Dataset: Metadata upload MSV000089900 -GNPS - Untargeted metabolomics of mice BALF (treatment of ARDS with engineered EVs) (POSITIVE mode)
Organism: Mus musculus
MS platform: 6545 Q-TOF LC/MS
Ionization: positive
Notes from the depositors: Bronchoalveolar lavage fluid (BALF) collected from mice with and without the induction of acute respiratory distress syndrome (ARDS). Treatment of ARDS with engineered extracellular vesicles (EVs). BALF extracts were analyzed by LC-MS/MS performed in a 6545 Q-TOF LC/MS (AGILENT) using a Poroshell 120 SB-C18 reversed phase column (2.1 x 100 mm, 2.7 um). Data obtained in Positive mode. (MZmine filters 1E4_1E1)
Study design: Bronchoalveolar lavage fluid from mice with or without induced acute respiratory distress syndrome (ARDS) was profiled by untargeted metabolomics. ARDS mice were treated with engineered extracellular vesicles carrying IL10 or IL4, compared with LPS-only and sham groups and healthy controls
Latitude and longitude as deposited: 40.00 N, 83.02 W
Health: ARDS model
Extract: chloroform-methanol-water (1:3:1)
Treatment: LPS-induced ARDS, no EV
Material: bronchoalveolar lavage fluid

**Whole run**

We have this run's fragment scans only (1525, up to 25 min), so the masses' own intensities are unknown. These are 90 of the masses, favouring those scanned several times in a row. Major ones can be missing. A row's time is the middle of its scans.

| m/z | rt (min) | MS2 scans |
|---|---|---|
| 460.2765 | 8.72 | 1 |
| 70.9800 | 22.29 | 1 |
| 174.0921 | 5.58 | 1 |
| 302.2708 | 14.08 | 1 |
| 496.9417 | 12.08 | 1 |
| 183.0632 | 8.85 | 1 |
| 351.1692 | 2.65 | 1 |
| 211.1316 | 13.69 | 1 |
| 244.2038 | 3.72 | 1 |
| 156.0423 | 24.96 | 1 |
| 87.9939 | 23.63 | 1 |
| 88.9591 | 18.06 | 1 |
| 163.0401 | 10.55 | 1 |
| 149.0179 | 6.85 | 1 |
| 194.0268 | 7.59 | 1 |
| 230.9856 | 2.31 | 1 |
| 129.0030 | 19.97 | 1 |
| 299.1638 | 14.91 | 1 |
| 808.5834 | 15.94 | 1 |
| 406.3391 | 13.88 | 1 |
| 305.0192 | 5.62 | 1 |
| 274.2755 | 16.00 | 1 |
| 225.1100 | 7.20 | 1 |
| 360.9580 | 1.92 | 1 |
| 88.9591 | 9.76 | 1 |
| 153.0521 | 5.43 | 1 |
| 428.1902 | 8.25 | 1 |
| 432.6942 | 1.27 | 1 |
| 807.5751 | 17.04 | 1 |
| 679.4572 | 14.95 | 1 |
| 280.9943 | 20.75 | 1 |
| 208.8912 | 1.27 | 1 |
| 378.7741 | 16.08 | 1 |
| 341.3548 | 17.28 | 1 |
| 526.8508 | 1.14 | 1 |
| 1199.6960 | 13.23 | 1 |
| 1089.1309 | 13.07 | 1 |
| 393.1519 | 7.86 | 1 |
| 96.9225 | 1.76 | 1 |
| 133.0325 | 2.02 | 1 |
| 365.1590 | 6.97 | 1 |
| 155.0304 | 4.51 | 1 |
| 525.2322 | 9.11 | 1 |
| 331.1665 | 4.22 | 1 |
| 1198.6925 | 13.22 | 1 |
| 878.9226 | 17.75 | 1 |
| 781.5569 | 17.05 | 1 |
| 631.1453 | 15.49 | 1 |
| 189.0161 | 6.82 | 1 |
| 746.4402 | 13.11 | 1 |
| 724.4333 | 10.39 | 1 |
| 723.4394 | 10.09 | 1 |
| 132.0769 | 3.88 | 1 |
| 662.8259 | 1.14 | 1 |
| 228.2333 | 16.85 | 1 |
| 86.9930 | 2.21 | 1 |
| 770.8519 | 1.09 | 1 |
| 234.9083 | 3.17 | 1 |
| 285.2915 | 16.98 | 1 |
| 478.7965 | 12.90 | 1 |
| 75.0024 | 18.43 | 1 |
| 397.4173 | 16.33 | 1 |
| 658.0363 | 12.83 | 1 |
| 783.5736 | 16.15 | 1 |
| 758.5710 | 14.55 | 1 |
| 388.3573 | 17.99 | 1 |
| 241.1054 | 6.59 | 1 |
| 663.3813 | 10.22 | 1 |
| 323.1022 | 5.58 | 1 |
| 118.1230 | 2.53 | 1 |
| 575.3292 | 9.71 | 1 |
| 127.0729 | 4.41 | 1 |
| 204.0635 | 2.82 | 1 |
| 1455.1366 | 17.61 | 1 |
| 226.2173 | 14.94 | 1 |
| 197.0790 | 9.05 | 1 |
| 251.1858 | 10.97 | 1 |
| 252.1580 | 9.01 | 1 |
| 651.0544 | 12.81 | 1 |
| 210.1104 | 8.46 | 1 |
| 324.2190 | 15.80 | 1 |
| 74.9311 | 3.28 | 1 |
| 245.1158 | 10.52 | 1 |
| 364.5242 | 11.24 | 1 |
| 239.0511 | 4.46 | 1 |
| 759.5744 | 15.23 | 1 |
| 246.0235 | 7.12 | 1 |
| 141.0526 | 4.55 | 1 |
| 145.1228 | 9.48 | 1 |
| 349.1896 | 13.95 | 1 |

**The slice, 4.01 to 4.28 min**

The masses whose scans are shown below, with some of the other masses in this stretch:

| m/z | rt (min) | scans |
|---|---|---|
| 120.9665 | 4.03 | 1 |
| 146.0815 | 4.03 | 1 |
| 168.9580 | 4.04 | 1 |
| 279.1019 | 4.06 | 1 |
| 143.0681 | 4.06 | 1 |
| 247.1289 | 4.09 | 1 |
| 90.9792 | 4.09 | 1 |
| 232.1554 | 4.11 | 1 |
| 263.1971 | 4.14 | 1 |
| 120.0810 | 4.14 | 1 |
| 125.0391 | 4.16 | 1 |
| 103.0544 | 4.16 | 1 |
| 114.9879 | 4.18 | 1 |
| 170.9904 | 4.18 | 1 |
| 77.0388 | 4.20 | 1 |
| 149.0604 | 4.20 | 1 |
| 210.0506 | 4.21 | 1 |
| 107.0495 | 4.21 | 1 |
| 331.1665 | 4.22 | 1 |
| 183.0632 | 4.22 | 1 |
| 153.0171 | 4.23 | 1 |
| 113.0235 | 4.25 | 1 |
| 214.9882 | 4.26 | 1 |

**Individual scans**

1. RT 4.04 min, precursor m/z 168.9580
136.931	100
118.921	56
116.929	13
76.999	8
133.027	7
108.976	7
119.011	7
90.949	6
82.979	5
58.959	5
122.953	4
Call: Likely inorganic or metal-containing ion.

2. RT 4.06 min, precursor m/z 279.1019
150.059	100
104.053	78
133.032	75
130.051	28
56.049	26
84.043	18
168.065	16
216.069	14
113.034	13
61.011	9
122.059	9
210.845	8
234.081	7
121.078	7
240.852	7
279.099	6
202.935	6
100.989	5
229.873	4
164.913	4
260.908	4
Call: Neutral formula C10H18N2O5S ([M+H]+); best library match gamma-Glutamylmethionine, SMILES CSCCC(NC(=O)CCC(N)C(=O)O)C(=O)O.
Annotated peaks:
56.049: C3H6N+
61.011: C2H5S+
104.053: C4H10NS+
122.059: C7H8NO+
130.051: C5H8NO3+ from *C(=O)CCC(N)C(=O)O
133.032: C5H9O2S+ from *C(CCSC)C(=O)O
150.059: C5H12NO2S+ from *NC(CCSC)C(=O)O
168.065: C8H10NO3+
216.069: C9H14NO3S+ loss of CH5NO2
279.099: C10H19N2O5S+ (precursor)

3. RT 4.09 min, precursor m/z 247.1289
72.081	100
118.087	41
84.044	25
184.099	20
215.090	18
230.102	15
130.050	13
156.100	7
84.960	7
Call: C10H19N2O5+; most likely C10H18N2O5 as [M+H]+. No structure assigned. Likely class: Carboxylic acids and derivatives. A better scan would help confirm this.
Annotated peaks:
72.081: C4H10N+
84.044: C4H6NO+
130.050: C5H8NO3+
230.102: C10H16NO5+ loss of NH3

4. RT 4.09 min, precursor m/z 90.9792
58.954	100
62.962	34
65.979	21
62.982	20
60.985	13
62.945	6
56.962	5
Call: Likely inorganic or metal-containing ion.

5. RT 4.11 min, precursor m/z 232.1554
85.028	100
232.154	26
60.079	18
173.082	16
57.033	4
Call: The ion is C11H22NO4+. A better scan would help confirm this.
Annotated peaks:
57.033: C3H5O+
85.028: C4H5O2+
232.154: C11H22NO4+ (precursor)

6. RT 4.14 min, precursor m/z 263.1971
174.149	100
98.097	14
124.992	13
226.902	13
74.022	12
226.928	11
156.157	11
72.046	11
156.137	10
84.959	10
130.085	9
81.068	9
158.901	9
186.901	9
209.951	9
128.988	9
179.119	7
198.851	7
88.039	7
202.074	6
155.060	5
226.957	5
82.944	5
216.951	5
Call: Best ion formula, uncertain: C12H27N2O4+.
Annotated peaks:
88.039: C3H6NO2+
98.097: C6H12N+
174.149: C9H20NO2+ loss of C3H7NO2
179.119: C10H15N2O+
Ranked candidates for C12H26N2O4 [M+H]+:
1,4,10,13-Tetraoxa-7,16-diazacyclooctadecane, C1COCCOCCNCCOCCOCCN1, p=34%
something else, p=66%

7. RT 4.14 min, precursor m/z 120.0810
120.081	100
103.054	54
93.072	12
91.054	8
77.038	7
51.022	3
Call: The ion is C8H10N+.
Annotated peaks:
77.038: C6H5+ loss of C2H5N
91.054: C7H7+ loss of CH3N
103.054: C8H7+ loss of NH3
120.081: C8H10N+ (precursor)

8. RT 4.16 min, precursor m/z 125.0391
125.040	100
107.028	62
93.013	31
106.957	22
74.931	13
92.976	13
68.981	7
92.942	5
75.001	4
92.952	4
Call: Likely aluminium adduct ion: AlC2H10O4+.

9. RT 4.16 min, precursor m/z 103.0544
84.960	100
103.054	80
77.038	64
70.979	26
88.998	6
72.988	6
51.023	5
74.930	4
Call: The ion is C8H7+. May be an in-source fragment.

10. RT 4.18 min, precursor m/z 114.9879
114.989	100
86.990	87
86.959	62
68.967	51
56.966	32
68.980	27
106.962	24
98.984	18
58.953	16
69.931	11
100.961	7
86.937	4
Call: Likely inorganic or metal-containing ion.

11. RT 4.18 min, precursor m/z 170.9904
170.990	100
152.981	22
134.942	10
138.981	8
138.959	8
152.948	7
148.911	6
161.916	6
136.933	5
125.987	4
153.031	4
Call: Likely inorganic or metal-containing ion. A better scan would help confirm this.

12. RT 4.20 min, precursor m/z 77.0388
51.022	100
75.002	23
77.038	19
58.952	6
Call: Best ion formula, uncertain: C6H5+. A better scan would help confirm this.
Annotated peaks:
51.022: C4H3+ loss of C2H2
77.038: C6H5+ (precursor)

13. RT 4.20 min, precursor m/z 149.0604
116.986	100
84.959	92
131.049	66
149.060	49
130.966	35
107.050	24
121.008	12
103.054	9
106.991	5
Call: C9H9O2+; most likely C9H8O2 as [M+H]+. No structure assigned. Some main peaks are unassigned, so the spectrum may be mixed.

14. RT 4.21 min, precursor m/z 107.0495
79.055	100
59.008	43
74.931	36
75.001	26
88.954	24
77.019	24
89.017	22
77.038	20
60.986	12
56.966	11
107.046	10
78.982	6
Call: Best ion formula, uncertain: C7H7O+. Some main peaks are unassigned, so the spectrum may be mixed.

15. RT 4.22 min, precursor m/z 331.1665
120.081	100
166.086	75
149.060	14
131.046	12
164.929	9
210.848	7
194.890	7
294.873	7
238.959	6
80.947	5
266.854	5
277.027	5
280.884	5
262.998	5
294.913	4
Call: The ion at 166.086 would be the monomer if this is a proton-bound dimer. Formula candidates: C18H23N2O4+ 0.21. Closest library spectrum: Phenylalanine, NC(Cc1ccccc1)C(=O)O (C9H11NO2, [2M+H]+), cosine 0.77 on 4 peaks; too weak to name it.

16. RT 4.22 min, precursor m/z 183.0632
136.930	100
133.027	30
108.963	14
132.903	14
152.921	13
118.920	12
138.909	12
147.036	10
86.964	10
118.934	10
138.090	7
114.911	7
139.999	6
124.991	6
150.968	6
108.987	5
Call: Likely inorganic or metal-containing ion. A better scan would help confirm this.

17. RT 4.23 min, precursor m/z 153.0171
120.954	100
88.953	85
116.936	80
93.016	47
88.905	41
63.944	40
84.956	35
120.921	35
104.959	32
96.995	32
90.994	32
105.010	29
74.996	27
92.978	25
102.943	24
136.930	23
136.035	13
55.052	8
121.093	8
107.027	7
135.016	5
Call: Likely inorganic or metal-containing ion.

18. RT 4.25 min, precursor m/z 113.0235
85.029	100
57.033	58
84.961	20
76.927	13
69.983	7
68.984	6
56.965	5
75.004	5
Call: C5H5O3+; most likely C5H4O3 as [M+H]+. No structure assigned. A better scan would help confirm this.
Annotated peaks:
57.033: C3H5O+ loss of C2O2
85.029: C4H5O2+ loss of CO
Ranked candidates for C5H4O3 [M+H]+:
5-methylfuran-2,3-dione, CC1=CC(=O)C(=O)O1, p=5%
5-hydroxyfuran-2-carbaldehyde, O=Cc1ccc(O)o1, p=4%
2-hydroxyfuran-3-carbaldehyde, O=Cc1ccoc1O, p=4%
something else, p=87%

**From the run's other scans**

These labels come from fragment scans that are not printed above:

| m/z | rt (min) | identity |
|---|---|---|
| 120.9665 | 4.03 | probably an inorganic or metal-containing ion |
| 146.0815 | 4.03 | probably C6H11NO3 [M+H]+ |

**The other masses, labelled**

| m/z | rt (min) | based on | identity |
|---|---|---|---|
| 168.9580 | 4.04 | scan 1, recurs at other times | probably an inorganic or metal-containing ion (perhaps background, or a peak's tail) |
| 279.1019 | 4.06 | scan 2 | putatively gamma-Glutamylmethionine, C10H18N2O5S [M+H]+ |
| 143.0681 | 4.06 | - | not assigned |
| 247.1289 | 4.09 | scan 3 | probably C10H18N2O5 [M+H]+ |
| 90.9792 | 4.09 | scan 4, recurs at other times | probably an inorganic or metal-containing ion (perhaps background, or a peak's tail) |
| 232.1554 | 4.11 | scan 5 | probably C11H22NO4+ |
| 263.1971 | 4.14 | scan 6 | tentatively C12H27N2O4+ |
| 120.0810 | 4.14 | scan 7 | C8H10N+ |
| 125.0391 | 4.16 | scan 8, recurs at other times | probably an aluminium adduct ion (perhaps background, or a peak's tail) |
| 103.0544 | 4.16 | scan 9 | probably C8H7+ |
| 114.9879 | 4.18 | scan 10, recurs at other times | probably an inorganic or metal-containing ion (perhaps background, or a peak's tail) |
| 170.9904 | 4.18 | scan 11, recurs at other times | probably an inorganic or metal-containing ion (perhaps background, or a peak's tail) |
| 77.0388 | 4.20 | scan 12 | tentatively C6H5+ |
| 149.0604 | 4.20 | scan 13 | probably C9H8O2 [M+H]+ (the spectrum may be mixed) |
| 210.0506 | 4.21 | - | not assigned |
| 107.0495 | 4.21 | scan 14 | tentatively C7H7O+ (the spectrum may be mixed) |
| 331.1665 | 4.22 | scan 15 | not assigned |
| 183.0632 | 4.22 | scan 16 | probably an inorganic or metal-containing ion |
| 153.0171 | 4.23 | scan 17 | probably an inorganic or metal-containing ion |
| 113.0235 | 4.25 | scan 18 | probably C5H4O3 [M+H]+ |
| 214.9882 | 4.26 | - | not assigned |